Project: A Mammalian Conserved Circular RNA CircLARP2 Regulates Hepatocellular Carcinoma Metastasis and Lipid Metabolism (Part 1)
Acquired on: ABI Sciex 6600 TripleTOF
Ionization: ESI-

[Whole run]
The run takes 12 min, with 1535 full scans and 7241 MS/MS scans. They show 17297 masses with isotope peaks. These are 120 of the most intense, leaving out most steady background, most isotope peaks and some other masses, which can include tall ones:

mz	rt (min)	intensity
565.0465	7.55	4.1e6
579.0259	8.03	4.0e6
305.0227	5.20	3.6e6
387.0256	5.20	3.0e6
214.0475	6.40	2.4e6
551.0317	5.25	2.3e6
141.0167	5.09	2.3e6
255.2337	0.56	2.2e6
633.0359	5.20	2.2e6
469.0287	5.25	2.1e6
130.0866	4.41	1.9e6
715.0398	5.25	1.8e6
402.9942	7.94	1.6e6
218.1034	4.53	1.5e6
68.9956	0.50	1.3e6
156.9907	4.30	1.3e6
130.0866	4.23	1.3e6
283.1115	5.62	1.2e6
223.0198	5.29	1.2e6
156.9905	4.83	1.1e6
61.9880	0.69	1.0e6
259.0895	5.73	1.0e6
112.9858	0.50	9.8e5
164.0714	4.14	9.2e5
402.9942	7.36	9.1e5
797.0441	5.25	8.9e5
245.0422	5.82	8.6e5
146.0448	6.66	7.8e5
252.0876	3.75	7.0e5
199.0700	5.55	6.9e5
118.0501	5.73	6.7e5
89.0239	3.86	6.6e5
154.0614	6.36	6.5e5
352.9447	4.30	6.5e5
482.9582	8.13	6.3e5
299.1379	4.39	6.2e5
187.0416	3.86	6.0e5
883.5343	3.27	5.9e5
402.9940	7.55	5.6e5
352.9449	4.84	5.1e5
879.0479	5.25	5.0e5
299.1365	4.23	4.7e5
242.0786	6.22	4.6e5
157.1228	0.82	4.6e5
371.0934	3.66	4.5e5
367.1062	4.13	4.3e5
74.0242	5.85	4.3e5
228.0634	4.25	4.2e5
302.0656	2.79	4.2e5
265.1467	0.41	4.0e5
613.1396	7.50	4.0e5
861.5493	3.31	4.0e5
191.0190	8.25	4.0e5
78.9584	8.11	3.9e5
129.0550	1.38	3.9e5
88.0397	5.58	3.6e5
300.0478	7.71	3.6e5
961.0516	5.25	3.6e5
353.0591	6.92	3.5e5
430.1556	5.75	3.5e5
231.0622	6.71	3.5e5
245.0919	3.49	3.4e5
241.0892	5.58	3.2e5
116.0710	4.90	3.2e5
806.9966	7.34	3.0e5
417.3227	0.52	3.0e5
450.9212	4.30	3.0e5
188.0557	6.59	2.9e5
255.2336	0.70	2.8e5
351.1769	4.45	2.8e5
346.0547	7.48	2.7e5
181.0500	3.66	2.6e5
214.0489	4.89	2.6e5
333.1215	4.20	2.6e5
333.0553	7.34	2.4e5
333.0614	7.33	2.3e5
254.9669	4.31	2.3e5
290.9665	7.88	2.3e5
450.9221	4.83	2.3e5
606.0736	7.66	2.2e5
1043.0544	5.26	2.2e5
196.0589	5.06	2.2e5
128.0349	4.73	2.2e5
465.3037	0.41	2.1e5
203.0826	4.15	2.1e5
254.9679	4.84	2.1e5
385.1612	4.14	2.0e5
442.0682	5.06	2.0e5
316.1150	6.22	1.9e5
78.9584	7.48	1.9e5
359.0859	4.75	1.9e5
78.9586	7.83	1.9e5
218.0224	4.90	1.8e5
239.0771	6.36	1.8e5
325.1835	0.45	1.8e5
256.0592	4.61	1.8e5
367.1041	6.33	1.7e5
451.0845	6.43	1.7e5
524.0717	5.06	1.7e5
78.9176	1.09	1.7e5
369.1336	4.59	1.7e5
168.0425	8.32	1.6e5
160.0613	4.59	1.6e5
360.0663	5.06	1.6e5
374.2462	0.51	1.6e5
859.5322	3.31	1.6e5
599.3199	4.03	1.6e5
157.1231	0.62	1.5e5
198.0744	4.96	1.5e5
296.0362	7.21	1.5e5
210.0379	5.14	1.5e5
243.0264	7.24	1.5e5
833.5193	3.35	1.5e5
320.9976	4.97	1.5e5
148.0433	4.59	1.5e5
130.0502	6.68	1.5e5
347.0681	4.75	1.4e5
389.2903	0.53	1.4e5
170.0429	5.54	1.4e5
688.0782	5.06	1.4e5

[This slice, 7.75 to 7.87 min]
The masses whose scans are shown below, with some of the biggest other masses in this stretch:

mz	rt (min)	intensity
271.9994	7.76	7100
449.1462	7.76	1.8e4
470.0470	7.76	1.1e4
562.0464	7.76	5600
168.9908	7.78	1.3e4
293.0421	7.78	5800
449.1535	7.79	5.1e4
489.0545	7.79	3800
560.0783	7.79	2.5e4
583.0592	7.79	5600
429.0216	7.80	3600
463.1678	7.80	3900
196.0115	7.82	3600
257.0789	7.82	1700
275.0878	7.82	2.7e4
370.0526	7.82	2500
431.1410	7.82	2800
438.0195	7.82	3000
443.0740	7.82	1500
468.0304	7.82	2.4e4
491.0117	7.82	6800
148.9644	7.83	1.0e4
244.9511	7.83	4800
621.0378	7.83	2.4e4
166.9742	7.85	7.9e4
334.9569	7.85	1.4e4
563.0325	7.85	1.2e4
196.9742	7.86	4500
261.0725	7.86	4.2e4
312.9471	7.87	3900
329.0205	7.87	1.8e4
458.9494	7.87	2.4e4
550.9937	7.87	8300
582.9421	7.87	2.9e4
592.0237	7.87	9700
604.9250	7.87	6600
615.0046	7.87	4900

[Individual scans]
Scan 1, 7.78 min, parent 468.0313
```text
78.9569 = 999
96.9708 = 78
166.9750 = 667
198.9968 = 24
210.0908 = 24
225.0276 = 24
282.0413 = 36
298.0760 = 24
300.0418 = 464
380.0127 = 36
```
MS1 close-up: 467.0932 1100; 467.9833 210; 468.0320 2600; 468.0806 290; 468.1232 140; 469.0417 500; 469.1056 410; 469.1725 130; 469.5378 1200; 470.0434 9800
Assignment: Likely inorganic or metal-containing ion. (p = 0.80)

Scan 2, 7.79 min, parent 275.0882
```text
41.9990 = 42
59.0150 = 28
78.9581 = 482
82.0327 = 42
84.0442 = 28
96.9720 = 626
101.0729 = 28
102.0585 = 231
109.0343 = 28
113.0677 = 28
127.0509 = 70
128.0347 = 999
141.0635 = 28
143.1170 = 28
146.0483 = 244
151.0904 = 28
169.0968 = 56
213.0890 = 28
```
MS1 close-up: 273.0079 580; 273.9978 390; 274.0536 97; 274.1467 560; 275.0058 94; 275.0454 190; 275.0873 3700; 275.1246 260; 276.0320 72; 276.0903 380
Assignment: The ion is C10H15N2O7-. Much of the strong signal is not assigned to this ion.

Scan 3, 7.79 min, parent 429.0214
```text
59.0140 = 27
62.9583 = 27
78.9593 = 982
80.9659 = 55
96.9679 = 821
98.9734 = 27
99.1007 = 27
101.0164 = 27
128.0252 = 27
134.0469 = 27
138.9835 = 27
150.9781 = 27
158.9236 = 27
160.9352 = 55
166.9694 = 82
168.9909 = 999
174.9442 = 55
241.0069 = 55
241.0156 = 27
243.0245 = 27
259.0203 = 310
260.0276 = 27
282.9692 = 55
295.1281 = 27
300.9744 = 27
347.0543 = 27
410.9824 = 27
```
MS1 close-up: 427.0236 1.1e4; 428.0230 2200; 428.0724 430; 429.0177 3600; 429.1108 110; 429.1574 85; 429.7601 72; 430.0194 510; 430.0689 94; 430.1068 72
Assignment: Ion formula probably C9H19O15P2-. (p = 0.85). Class: Organooxygen compounds.
Peaks:
  78.9593 = O3P-
  168.9909 = C3H6O6P-
  174.9442 = C4O6P-
  259.0203 = C6H12O9P- loss of C3H7O6P

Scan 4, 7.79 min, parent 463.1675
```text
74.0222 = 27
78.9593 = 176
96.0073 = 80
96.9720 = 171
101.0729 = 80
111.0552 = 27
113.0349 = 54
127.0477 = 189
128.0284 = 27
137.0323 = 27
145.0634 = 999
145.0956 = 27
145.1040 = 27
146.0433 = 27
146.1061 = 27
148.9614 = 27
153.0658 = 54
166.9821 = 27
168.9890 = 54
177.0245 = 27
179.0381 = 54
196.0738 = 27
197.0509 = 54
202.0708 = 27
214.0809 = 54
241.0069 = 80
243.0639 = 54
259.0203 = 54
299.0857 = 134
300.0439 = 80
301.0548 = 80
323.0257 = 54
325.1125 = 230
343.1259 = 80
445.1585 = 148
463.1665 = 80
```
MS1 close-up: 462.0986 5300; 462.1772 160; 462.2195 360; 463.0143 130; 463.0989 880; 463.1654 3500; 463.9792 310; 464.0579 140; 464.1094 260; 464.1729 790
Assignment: Ion C17H27N4O11-, likely [M-H]- of C17H28N4O11; structure open. A better scan would help confirm this. (p = 0.88).
Peaks:
  101.0729 = C4H9N2O-
  113.0349 = C4H5N2O2-
  153.0658 = C7H9N2O2-
  259.0203 = C8H7N2O8-
  301.0548 = C12H13O9- loss of C5H14N4O2
  445.1585 = C17H25N4O10- loss of H2O
  463.1665 = precursor

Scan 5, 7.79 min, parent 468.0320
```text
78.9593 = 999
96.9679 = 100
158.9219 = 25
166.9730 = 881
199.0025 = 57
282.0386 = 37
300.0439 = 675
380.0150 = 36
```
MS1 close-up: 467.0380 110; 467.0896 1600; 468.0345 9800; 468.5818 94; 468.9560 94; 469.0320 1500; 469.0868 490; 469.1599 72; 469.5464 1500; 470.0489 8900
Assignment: Likely inorganic or metal-containing ion. (p = 0.80)

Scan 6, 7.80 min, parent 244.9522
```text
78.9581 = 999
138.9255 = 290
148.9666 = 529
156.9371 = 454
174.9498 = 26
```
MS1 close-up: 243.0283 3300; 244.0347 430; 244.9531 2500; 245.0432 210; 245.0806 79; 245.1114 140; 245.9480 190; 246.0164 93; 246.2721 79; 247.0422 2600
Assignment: Likely inorganic or metal-containing ion. (p = 0.80)

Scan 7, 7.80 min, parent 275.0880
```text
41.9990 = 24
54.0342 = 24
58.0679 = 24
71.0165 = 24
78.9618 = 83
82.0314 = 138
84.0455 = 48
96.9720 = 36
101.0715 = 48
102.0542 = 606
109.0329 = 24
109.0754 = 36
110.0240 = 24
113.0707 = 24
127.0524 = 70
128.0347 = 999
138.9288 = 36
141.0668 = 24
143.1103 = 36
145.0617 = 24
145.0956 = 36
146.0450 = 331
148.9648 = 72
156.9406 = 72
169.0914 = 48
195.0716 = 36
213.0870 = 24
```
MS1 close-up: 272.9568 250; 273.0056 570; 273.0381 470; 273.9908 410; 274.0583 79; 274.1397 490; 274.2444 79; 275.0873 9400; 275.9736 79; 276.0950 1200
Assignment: The ion is C10H15N2O7-. (p = 1.00). Class: Carboxylic acids and derivatives.
Peaks:
  84.0455 = C4H6NO- loss of C6H9NO6
  101.0715 = C4H9N2O- loss of C6H6O6
  128.0347 = C5H6NO3- loss of C5H9NO4
  146.0450 = C5H8NO4- loss of C5H7NO3

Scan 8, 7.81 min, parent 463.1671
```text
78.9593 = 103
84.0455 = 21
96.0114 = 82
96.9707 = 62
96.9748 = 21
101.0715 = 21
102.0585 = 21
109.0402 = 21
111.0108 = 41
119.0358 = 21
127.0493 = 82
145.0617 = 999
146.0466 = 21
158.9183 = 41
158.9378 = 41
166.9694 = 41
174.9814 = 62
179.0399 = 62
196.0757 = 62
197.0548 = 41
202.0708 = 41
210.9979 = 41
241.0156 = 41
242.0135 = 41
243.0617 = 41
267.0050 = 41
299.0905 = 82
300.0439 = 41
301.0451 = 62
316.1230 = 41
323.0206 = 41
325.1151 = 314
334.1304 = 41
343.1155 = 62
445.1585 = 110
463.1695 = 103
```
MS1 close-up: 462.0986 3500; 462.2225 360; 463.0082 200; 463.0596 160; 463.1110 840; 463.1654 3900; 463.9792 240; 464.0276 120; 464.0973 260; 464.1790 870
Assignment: Ion C17H27N4O11-, likely [M-H]- of C17H28N4O11; structure open. A better scan would help confirm this. (p = 0.86).
Peaks:
  145.0617 = C5H9N2O3-
  196.0757 = C13H10NO-
  202.0708 = C8H12NO5-
  243.0617 = C9H11N2O6-
  301.0451 = C14H9N2O6-
  343.1155 = C14H19N2O8- loss of C3H8N2O3
  445.1585 = C17H25N4O10- loss of H2O
  463.1695 = precursor

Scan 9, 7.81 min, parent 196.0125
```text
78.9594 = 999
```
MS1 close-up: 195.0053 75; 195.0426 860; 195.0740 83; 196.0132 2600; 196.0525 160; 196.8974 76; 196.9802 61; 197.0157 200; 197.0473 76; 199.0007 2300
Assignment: Ion C3H7N3O5P-, likely [M-H]- of C3H8N3O5P; structure open. (p = 0.81). Class: Carboxylic acids and derivatives.
Peaks:
  78.9594 = O3P- loss of C3H7N3O2
Ranked candidates for C3H8N3O5P [M-H]-:
  phosphoguanidinoacetic acid, NC(=NCC(=O)O)NP(=O)(O)O (41%)
  N=C(N)NC(C(=O)O)P(=O)(O)O (3%)
  [N-]=[N+]=NCC(O)COP(=O)(O)O (in silico) (3%)
  not listed (53%)

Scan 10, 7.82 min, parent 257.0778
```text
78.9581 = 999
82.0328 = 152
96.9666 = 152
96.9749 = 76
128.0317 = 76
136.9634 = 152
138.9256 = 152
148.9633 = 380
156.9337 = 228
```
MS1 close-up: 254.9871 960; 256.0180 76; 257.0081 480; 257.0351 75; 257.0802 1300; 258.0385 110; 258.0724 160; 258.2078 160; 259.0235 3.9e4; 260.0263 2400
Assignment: The ion is C10H13N2O6-. This ion alone may not settle the call. Much of the strong signal is not assigned to this ion.

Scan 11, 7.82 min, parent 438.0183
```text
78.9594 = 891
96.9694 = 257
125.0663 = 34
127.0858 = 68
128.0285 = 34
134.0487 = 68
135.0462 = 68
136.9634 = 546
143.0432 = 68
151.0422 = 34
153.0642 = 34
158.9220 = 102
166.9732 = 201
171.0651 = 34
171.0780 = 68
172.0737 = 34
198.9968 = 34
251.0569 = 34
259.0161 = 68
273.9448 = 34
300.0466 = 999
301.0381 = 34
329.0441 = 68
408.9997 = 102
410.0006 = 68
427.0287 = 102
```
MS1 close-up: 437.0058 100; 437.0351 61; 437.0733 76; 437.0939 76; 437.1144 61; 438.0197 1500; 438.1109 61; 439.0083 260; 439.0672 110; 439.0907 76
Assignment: Likely inorganic or metal-containing ion. (p = 0.80)

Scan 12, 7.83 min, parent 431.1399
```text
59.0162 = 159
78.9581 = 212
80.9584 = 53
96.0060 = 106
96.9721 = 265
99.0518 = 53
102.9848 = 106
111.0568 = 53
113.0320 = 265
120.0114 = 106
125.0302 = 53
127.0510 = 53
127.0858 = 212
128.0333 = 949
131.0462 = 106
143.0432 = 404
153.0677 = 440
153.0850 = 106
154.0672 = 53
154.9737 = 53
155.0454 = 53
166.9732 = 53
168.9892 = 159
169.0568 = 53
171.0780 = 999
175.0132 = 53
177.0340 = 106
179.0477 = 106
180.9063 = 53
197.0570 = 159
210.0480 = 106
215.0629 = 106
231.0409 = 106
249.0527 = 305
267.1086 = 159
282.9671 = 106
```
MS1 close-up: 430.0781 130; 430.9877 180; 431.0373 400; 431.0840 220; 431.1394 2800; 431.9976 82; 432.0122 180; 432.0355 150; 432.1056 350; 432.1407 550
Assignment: Ion formula probably C16H23N4O10-. This ion alone may not settle the call. (p = 0.60).
Peaks:
  111.0568 = C5H7N2O-
  127.0510 = C5H7N2O2-
  131.0462 = C4H7N2O3-
  153.0677 = C7H9N2O2-
  154.0672 = C11H8N-
  155.0454 = C6H7N2O3-
  171.0780 = C7H11N2O3-
  197.0570 = C8H9N2O4-
  231.0409 = C11H7N2O4-
  249.0527 = C11H9N2O5- loss of C5H14N2O5

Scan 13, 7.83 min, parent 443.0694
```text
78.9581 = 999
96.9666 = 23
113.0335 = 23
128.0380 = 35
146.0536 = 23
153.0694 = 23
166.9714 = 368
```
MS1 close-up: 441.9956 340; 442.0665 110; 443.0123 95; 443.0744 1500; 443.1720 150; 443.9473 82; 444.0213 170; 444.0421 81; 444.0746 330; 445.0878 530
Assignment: Likely inorganic or metal-containing ion. (p = 0.80)

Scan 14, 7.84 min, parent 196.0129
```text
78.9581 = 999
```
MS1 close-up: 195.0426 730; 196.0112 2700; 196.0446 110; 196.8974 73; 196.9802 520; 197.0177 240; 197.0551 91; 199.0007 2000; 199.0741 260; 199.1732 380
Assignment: Ion C3H7N3O5P-, likely [M-H]- of C3H8N3O5P; structure open. A better scan would help confirm this. (p = 0.77).
Peaks:
  78.9581 = O3P- loss of C3H7N3O2
Ranked candidates for C3H8N3O5P [M-H]-:
  phosphoguanidinoacetic acid, NC(=NCC(=O)O)NP(=O)(O)O (30%)
  not listed (70%)

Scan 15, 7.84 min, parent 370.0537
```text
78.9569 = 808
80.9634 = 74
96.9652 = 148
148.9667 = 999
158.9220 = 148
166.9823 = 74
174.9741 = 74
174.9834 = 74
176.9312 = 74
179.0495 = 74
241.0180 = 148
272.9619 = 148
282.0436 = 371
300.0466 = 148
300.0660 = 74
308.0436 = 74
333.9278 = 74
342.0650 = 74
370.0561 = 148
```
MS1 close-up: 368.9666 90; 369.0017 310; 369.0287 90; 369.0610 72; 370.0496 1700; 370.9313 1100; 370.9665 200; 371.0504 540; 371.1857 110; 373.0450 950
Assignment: Likely inorganic or metal-containing ion. (p = 0.65)

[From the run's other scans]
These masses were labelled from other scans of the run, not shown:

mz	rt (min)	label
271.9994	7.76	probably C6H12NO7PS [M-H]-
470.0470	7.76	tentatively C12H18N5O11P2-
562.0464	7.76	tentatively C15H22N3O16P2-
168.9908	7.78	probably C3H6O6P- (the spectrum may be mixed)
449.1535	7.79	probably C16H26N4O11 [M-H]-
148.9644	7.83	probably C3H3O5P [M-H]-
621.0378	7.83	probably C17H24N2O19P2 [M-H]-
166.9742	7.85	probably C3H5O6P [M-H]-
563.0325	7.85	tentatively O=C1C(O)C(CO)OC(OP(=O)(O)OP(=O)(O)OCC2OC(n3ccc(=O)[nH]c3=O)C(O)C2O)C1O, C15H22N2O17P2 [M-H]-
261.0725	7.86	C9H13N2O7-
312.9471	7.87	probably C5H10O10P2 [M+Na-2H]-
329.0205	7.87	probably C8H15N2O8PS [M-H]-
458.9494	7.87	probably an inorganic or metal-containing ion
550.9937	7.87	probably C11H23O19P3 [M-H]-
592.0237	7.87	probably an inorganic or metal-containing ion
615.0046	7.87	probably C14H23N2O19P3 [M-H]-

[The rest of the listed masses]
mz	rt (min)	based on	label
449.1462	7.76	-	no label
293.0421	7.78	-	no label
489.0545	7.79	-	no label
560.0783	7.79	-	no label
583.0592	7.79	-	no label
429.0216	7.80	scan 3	tentatively C9H19O15P2-
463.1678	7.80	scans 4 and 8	probably C17H28N4O11 [M-H]-
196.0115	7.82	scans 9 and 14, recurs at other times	probably C3H8N3O5P [M-H]- (perhaps background, or a peak's tail)
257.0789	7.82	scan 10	probably C10H13N2O6- (the spectrum may be mixed)
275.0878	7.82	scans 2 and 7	probably C10H15N2O7- (the spectrum may be mixed)
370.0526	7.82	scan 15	probably an inorganic or metal-containing ion
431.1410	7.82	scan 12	tentatively C16H23N4O10-
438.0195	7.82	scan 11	probably an inorganic or metal-containing ion
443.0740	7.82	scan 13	probably an inorganic or metal-containing ion
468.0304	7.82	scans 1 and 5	probably an inorganic or metal-containing ion
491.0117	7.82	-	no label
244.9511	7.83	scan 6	probably an inorganic or metal-containing ion
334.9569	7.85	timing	probably [2M-H]- of the molecule that gives 166.9742 (C3H5O6P)
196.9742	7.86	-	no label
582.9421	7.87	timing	probably [2M-H]- of the molecule that gives 312.9471 (C5H10O10P2)
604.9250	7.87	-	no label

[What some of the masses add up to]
- At 7.85 min, 2 masses probably come from one molecule, C3H5O6P: 166.9742 [M-H]- and 334.9569 [2M-H]-.
- At 7.87 min, 2 masses probably come from one molecule, C5H10O10P2: 312.9471 [M+Na-2H]- and 582.9421 [2M-H]-.